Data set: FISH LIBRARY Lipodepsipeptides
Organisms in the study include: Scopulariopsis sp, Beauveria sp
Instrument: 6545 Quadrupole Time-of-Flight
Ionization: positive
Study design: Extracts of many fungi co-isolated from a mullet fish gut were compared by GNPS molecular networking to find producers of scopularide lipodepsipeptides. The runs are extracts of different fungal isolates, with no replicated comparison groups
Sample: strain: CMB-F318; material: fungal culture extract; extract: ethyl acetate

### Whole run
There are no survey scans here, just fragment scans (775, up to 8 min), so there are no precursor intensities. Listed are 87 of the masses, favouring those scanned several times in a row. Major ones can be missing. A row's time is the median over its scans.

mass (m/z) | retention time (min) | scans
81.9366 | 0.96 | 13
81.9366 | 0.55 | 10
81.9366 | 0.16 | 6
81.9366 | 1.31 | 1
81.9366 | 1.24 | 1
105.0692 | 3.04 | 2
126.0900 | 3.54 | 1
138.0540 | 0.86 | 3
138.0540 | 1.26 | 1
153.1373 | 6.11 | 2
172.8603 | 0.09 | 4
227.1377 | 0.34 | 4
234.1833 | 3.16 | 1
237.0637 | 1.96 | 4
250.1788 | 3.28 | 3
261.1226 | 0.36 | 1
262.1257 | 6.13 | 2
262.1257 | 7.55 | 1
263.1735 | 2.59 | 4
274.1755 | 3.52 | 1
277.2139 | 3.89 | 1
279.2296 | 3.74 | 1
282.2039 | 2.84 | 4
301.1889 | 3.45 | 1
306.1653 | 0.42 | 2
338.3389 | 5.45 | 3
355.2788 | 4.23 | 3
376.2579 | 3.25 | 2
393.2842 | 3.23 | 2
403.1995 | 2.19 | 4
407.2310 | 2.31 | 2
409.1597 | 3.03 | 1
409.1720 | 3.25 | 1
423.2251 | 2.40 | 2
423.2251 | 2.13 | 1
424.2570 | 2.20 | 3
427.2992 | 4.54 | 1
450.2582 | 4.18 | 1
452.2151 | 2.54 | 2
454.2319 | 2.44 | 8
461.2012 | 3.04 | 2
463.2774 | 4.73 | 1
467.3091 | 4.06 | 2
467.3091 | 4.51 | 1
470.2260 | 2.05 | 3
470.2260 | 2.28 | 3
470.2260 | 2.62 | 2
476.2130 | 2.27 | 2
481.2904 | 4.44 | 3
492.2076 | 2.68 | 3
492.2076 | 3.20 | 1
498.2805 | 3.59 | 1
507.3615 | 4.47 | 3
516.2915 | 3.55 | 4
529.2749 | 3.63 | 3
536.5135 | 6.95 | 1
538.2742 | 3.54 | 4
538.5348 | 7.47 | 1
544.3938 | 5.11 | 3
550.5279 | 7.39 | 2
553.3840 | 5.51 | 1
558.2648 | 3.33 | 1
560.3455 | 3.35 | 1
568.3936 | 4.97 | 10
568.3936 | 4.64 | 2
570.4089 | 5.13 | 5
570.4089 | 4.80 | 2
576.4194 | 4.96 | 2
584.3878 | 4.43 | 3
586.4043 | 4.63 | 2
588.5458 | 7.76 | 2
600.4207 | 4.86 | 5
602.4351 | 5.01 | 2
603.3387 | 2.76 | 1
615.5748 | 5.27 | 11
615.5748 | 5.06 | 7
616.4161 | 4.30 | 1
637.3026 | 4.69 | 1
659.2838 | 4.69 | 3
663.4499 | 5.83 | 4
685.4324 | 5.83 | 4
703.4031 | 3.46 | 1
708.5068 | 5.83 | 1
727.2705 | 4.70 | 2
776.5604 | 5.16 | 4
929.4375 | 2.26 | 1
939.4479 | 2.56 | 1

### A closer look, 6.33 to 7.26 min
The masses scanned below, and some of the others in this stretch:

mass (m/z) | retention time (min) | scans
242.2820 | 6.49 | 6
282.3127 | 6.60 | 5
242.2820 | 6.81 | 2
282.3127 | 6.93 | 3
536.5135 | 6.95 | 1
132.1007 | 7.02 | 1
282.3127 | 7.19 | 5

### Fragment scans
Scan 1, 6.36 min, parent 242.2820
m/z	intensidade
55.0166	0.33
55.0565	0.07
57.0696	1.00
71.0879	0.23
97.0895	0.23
Composition C16H36N+; not identified further. Likely class: Organonitrogen compounds.

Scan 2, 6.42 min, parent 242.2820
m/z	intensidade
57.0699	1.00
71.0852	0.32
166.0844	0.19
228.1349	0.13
Composition C16H36N+; not identified further. Likely class: Organonitrogen compounds.

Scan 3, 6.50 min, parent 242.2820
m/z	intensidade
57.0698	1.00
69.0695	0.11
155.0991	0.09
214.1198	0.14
Composition C16H36N+; not identified further. Likely class: Organonitrogen compounds.

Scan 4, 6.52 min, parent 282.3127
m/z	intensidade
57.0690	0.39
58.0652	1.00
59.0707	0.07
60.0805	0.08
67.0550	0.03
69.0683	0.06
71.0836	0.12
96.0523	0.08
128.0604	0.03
Composition C19H40N+; not identified further. Likely class: Organonitrogen compounds.

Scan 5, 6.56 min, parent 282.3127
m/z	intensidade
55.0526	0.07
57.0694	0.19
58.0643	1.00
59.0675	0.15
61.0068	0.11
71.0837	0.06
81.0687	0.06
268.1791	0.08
Composition C19H40N+; not identified further. Likely class: Organonitrogen compounds.

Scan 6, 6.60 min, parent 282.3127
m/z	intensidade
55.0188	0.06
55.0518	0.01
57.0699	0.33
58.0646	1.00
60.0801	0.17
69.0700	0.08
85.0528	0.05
Composition C19H40N+; not identified further.

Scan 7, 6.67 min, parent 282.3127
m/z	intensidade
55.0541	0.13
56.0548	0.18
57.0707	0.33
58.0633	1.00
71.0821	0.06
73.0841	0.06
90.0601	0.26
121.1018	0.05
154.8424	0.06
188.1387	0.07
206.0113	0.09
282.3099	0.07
Composition C19H40N+; not identified further. This scan alone may not settle the call.

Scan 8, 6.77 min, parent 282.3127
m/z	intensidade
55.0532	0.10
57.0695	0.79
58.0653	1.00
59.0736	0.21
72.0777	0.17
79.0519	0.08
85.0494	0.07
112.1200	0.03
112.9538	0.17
Composition C19H40N+; not identified further.

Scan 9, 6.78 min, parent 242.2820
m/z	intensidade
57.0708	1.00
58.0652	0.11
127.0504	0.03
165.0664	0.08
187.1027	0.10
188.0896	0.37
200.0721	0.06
Composition C16H36N+; not identified further. Likely class: Organonitrogen compounds.

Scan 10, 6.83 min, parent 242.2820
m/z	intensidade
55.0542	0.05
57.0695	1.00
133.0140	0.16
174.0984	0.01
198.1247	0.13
Composition C16H36N+; not identified further. Likely class: Organonitrogen compounds.

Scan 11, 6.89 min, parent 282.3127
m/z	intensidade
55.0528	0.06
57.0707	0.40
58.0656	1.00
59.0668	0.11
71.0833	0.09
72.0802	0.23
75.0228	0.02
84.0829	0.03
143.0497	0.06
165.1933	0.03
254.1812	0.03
Composition C19H40N+; not identified further. Likely class: Organonitrogen compounds.

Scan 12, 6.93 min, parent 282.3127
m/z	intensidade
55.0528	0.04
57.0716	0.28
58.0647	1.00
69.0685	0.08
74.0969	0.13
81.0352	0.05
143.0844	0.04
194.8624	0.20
Composition C19H40N+; not identified further. Likely class: Organonitrogen compounds.

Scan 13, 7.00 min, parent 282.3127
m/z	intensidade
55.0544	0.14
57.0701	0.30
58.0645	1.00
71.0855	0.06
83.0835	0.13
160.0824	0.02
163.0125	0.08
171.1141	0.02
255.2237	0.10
Composition C19H40N+; not identified further.

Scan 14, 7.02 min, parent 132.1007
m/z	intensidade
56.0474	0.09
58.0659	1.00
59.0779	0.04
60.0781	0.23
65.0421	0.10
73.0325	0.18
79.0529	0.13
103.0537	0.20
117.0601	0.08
Composition C6H14NO2+; not identified further. This scan alone may not settle the call.
Ranked candidates: 4% (3-hydroxy-2-oxopropyl)-trimethylazanium, C[N+](C)(C)CC(=O)CO as [M]+; 4% Alanine betaine, CC(C(=O)[O-])[N+](C)(C)C as [M]+; 3% (2-methoxy-2-oxoethyl)-trimethylazanium, COC(=O)C[N+](C)(C)C as [M]+; 89% other

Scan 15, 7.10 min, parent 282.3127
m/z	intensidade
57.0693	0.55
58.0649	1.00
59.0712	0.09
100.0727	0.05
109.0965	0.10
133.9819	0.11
Composition C19H40N+; not identified further.

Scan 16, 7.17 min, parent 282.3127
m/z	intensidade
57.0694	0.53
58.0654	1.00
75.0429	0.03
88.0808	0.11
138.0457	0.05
Composition C19H40N+; not identified further.

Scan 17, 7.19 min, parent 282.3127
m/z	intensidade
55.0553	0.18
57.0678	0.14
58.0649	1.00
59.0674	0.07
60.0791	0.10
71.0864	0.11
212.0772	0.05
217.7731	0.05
Composition C19H40N+; not identified further.

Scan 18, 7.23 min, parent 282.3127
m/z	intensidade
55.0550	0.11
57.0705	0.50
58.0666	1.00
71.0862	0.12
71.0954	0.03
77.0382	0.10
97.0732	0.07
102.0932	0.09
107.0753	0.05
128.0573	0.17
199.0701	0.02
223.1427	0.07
Composition C19H40N+; not identified further.

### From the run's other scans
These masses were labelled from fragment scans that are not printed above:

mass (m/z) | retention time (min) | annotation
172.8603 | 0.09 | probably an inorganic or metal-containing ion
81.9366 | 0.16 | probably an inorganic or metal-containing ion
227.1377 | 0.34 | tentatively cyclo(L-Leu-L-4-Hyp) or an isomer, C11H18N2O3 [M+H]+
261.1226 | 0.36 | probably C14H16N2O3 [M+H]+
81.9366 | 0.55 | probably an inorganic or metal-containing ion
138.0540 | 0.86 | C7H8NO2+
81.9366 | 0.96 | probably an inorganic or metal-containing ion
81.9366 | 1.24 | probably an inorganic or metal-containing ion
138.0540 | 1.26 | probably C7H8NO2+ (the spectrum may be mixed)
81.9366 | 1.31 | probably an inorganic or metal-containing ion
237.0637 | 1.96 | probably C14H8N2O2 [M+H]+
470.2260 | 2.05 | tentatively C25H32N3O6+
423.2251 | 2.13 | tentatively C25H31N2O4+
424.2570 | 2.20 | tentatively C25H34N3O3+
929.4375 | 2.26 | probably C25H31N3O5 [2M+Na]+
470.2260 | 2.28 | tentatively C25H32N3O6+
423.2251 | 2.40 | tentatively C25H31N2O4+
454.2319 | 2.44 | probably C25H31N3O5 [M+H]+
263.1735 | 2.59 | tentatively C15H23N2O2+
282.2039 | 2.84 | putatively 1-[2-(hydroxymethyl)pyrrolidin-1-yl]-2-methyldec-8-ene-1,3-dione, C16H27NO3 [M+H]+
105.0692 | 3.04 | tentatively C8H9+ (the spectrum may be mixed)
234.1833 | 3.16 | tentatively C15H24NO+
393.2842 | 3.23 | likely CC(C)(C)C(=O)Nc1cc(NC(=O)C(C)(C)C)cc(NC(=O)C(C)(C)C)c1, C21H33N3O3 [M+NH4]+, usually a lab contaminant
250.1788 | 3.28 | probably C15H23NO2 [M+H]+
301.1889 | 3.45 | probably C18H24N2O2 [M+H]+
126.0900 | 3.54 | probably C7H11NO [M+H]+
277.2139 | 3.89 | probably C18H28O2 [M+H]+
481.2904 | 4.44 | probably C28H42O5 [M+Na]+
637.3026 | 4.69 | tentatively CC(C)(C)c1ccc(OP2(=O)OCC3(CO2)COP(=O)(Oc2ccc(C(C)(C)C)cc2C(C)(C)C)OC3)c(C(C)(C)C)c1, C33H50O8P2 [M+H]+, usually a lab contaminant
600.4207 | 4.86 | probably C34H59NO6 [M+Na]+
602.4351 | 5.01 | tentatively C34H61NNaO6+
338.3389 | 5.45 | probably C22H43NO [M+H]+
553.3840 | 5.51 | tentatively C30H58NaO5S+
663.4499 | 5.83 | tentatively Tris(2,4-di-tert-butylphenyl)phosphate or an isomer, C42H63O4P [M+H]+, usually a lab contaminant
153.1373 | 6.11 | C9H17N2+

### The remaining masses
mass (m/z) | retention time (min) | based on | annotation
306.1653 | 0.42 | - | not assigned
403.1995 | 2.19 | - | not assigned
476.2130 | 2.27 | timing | probably [M+Na]+ of the molecule that gives 929.4375 (C25H31N3O5)
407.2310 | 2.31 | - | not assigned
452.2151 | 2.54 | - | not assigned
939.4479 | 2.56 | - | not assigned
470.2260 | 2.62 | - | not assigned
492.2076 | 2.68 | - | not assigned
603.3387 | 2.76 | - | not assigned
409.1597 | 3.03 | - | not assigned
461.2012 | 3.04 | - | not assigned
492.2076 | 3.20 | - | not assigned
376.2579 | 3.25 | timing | probably [M+H]+ of the molecule that gives 393.2842 (C21H33N3O3), usually a lab contaminant
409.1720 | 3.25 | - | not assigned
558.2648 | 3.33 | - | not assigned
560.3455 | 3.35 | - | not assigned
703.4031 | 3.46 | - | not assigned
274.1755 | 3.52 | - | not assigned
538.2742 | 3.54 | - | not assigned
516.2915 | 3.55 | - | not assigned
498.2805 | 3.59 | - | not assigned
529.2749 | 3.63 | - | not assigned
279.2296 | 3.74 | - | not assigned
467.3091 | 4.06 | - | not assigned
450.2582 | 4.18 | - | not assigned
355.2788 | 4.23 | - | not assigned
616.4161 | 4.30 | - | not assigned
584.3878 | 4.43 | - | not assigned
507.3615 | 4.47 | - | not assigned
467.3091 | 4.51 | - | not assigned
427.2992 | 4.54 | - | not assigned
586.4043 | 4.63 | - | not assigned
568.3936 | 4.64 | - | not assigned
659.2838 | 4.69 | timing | probably [M+Na]+ of the molecule that gives 637.3026 (C33H50O8P2), usually a lab contaminant
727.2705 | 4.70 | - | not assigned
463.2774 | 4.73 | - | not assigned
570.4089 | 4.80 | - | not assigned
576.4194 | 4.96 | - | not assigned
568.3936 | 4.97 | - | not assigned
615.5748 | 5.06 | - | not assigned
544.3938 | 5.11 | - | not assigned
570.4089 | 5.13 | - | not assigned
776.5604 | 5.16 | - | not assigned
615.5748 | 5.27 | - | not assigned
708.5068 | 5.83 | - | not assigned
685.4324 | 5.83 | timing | probably [M+Na]+ of the molecule that gives 663.4499 (tentatively Tris(2,4-di-tert-butylphenyl)phosphate or an isomer), usually a lab contaminant
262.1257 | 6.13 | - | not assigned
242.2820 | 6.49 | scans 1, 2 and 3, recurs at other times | C16H36N+ (perhaps background, or a peak's tail)
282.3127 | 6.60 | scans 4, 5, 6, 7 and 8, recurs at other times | C19H40N+ (perhaps background, or a peak's tail)
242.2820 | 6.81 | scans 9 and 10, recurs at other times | C16H36N+ (perhaps background, or a peak's tail)
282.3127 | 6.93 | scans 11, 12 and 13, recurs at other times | C19H40N+ (perhaps background, or a peak's tail)
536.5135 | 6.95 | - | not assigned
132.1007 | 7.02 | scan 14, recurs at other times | probably C6H14NO2+ (perhaps background, or a peak's tail)
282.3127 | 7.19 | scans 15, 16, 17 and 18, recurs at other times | C19H40N+ (perhaps background, or a peak's tail)
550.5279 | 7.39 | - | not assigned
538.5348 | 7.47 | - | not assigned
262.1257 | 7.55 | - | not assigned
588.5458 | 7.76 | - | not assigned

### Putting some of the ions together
- At 2.26 min, 2 masses probably come from one molecule, C25H31N3O5: 929.4375 [2M+Na]+ and 476.2130 [M+Na]+.
- At 3.23 min, 2 masses probably come from one molecule, likely CC(C)(C)C(=O)Nc1cc(NC(=O)C(C)(C)C)cc(NC(=O)C(C)(C)C)c1 (C21H33N3O3), usually a lab contaminant: 393.2842 [M+NH4]+ and 376.2579 [M+H]+.
- At 4.69 min, 2 masses probably come from one molecule, tentatively CC(C)(C)c1ccc(OP2(=O)OCC3(CO2)COP(=O)(Oc2ccc(C(C)(C)C)cc2C(C)(C)C)OC3)c(C(C)(C)C)c1 (C33H50O8P2), usually a lab contaminant: 637.3026 [M+H]+ and 659.2838 [M+Na]+.
- At 5.83 min, 2 masses probably come from one molecule, tentatively Tris(2,4-di-tert-butylphenyl)phosphate or an isomer (C42H63O4P), usually a lab contaminant: 663.4499 [M+H]+ and 685.4324 [M+Na]+.